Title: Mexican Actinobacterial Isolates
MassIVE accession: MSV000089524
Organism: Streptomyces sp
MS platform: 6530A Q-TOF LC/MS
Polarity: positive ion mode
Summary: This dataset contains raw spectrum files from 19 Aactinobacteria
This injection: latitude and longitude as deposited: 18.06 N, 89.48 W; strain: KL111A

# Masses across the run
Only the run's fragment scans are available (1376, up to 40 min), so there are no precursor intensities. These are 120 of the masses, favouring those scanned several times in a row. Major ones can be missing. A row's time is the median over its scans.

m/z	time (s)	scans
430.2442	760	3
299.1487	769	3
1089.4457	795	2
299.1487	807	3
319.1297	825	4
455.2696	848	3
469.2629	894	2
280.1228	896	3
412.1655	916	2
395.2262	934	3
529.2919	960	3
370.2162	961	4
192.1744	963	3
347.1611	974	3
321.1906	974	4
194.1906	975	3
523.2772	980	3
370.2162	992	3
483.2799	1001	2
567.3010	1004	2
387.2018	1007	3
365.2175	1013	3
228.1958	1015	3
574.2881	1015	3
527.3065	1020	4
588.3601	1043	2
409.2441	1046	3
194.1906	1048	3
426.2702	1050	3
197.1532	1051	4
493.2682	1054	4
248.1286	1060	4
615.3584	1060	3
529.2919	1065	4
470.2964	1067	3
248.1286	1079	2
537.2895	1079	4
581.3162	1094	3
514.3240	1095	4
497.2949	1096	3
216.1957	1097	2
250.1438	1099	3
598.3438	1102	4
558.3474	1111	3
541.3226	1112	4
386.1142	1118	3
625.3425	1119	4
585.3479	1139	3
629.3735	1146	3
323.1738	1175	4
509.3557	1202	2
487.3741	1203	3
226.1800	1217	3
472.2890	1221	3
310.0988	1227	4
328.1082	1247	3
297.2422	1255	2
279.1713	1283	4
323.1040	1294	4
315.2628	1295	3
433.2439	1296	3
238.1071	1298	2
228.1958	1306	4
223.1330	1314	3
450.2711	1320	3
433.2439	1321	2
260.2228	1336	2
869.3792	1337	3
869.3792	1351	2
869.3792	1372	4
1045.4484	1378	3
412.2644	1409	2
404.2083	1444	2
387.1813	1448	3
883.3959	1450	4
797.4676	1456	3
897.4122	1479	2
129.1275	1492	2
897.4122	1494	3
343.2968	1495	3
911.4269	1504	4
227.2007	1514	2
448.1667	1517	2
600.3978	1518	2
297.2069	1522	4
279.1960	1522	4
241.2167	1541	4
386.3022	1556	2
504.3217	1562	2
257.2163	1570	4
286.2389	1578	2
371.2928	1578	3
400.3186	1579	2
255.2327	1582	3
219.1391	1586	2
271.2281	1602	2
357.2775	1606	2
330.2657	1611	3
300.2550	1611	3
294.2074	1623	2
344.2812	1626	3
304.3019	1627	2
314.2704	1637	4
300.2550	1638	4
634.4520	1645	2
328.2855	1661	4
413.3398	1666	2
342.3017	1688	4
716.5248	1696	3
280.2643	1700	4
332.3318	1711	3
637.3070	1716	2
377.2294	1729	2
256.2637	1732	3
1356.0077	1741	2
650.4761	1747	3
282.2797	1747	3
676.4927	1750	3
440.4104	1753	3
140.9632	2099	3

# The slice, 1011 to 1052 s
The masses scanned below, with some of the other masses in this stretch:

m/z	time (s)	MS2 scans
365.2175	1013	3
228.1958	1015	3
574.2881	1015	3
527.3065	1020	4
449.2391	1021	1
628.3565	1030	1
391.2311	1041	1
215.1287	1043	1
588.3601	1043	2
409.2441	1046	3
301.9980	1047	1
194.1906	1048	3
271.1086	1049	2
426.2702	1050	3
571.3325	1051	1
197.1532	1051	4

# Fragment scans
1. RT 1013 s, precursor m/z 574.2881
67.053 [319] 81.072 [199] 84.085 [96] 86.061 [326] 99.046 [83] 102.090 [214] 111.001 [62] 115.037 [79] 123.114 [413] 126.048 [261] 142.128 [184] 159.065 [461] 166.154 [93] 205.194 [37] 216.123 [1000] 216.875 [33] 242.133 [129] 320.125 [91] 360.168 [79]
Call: Best ion formula, uncertain: C27H44NO12+. This scan alone may not settle the call. Estimated probability 0.76.
Fragment ions: 67.053 C5H7+ | 86.061 C4H8NO+ | 102.090 C5H12NO+ | 115.037 C5H7O3+ | 159.065 C7H11O4+ | 216.123 C10H18NO4+ | 360.168 C16H26NO8+

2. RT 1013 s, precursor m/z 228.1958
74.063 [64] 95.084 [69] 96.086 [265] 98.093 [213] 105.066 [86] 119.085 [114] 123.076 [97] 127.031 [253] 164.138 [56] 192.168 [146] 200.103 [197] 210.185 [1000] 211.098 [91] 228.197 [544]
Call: Best ion formula, uncertain: C13H26NO2+. Estimated probability 0.83.
Fragment ions: 95.084 C7H11+ | 119.085 C9H11+ | 210.185 C13H24NO+ | 228.197 C13H26NO2+ (precursor)

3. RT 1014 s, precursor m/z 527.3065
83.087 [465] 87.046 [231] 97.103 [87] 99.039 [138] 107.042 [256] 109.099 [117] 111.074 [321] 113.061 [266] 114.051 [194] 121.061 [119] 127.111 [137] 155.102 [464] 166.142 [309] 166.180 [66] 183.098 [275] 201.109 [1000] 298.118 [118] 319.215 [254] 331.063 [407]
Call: Low-mass fragments fit 113.061 C6H9O2+, 83.087 C6H11+.

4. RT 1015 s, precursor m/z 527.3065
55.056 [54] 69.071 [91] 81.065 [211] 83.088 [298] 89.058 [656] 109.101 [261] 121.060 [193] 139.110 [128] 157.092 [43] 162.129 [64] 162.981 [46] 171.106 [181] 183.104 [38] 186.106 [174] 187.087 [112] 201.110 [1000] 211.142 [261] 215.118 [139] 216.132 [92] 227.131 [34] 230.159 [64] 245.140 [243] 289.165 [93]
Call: Low-mass fragments fit 89.058 C4H9O2+, 69.071 C5H9+. Possible markers: 89.058 (polyethylene glycol unit).

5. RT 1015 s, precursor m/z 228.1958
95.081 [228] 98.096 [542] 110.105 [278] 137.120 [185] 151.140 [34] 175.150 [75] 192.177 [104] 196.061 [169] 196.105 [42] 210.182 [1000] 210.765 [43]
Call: Best ion formula, uncertain: C13H26NO2+.

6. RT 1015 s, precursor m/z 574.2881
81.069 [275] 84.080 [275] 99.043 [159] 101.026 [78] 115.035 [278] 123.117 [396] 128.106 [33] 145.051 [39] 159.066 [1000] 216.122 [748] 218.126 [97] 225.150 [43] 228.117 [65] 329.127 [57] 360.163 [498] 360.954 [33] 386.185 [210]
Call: Best ion formula, uncertain: C27H44NO12+. Estimated probability 0.78.
Fragment ions: 81.069 C6H9+ | 84.080 C5H10N+ | 99.043 C5H7O2+ | 123.117 C9H15+ | 159.066 C7H11O4+ | 216.122 C10H18NO4+ | 360.163 C16H26NO8+ | 386.185 C18H28NO8+

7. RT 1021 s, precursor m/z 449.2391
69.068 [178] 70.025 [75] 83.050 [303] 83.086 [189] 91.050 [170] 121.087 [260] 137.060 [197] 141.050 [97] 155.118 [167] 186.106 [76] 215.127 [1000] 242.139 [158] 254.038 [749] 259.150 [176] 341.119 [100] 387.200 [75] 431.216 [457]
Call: Low-mass fragments fit 83.086 C6H11+, 69.068 C5H9+.

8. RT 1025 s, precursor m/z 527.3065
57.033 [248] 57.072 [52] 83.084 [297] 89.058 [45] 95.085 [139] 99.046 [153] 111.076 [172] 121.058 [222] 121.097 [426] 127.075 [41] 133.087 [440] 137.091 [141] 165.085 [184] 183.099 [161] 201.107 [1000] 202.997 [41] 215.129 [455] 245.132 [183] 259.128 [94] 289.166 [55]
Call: Best ion formula, uncertain: C24H47O12+. This scan alone may not settle the call. Some main peaks are unassigned, so the spectrum may be mixed.

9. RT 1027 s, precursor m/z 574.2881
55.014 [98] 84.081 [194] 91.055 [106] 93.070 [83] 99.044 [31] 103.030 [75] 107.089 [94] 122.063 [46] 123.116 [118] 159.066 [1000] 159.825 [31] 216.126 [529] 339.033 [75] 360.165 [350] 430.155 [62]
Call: Best ion formula, uncertain: C27H44NO12+. Estimated probability 0.78.
Fragment ions: 84.081 C5H10N+ | 91.055 C7H7+ | 93.070 C7H9+ | 123.116 C9H15+ | 159.066 C7H11O4+ | 360.165 C16H26NO8+

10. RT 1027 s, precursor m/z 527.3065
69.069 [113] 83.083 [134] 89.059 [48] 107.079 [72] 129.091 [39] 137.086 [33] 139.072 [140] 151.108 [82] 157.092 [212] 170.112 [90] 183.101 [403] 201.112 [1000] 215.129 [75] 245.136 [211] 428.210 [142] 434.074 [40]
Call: Tentatively O=C(CCCCCCC(=O)OCCOCCOCCOCCO)OCCOCCOCCOCCO (C24H46O12, [M+H]+). Estimated probability 0.56.
Candidates for C24H46O12 [M+H]+, with the chance of each: O=C(CCCCCCC(=O)OCCOCCOCCOCCO)OCCOCCOCCOCCO 56% | not listed 44%
Fragment ions: 69.069 C5H9+ | 83.083 C6H11+ | 89.059 C4H9O2+ | 183.101 C10H15O3+ | 201.112 C10H17O4+ | 215.129 C11H19O4+ | 245.136 C12H21O5+

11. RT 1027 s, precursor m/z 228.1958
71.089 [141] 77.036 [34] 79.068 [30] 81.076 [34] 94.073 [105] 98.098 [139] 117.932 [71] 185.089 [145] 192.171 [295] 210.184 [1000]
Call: The ion is C13H26NO2+. Estimated probability 0.92.
Candidates for C13H25NO2 [M+H]+, with the chance of each: 1-(2-hydroxycycloheptyl)-3-methylpiperidin-3-ol, CC1(O)CCCN(C2CCCCCC2O)C1 20% | 1-(2-hydroxycycloheptyl)-3-methylpiperidin-4-ol, CC1CN(C2CCCCCC2O)CCC1O 5% | not listed 75%
Fragment ions: 98.098 C6H12N+ | 210.184 C13H24NO+

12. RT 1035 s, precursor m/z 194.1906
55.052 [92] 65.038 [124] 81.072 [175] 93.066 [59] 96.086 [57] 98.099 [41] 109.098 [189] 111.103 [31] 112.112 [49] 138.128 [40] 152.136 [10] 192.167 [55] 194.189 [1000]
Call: Best ion formula, uncertain: C13H24N+.

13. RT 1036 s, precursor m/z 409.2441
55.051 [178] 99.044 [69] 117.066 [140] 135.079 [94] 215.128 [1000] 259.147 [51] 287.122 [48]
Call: Likely formula C19H36O9 ([M+H]+, ion C19H37O9+). This scan alone may not settle the call. Estimated probability 0.89.
Candidates for C19H36O9 [M+H]+, with the chance of each: O=C(O)CCCCCCCC(=O)OCCOCCOCCOCCOCCO (in silico) 16% | not listed 84%
Fragment ions: 99.044 C5H7O2+ | 135.079 C9H11O+ | 215.128 C11H19O4+

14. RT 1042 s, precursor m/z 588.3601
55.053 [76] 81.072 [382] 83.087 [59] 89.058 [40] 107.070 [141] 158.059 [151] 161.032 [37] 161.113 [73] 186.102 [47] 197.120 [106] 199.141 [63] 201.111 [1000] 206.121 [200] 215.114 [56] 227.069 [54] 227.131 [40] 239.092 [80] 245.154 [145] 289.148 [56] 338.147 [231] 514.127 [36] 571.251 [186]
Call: Low-mass fragments fit 107.070 C4H11O3+, 83.087 C6H11+, 55.053 C4H7+.

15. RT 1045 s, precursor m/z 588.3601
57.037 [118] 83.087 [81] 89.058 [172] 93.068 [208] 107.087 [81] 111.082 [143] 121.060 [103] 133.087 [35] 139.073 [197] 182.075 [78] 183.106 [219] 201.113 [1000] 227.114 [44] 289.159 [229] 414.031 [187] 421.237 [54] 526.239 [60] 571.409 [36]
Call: Low-mass fragments fit 111.082 C7H11O+, 107.087 C8H11+, 89.058 C4H9O2+, 83.087 C6H11+. Possible markers: 89.058 (polyethylene glycol unit).

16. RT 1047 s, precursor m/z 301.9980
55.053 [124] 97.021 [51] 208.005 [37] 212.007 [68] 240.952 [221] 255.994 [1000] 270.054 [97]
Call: Precursor loses CH2O2 to 255.994. Low-mass fragments fit 55.053 C4H7+.

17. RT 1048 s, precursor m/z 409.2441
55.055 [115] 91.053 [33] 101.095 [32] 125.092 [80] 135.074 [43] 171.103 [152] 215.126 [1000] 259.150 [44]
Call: Likely formula C19H36O9 ([M+H]+, ion C19H37O9+). Estimated probability 0.93.
Candidates for C19H36O9 [M+H]+, with the chance of each: O=C(O)CCCCCCCC(=O)OCCOCCOCCOCCOCCO (in silico) 20% | not listed 80%
Fragment ions: 55.055 C4H7+ | 171.103 C9H15O3+ | 215.126 C11H19O4+

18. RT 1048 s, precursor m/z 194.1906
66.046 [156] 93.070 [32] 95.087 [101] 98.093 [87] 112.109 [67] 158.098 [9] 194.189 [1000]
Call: Best ion formula, uncertain: C13H24N+.

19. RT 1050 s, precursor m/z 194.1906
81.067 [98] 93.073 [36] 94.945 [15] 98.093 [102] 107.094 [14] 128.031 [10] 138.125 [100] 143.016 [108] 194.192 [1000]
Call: Best ion formula, uncertain: C13H24N+.

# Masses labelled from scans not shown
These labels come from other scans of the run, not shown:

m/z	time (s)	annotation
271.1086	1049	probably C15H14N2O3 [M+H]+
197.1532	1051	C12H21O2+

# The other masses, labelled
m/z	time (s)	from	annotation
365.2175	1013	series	probably a PEG-type polymer or detergent, one of a series 44.026 Da apart in neutral mass
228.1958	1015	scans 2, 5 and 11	tentatively C13H26NO2+
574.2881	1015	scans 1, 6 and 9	tentatively C27H44NO12+
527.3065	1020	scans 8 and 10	tentatively O=C(CCCCCCC(=O)OCCOCCOCCOCCO)OCCOCCOCCOCCO, C24H46O12 [M+H]+, usually a lab contaminant
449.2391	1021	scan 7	unassigned
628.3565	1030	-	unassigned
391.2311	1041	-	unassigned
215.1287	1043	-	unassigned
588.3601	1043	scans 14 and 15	unassigned
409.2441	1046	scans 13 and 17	probably C19H36O9 [M+H]+, in a PEG-type series, so probably a contaminant
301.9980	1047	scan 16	unassigned
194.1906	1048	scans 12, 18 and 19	tentatively C13H24N+
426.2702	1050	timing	probably [M+NH4]+ of the molecule that gives 409.2441 (C19H36O9), in a PEG-type series, so probably a contaminant
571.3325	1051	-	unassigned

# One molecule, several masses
- At 1046 s, 2 masses probably come from one molecule, C19H36O9, in a PEG-type series, so probably a contaminant: 409.2441 [M+H]+ and 426.2702 [M+NH4]+.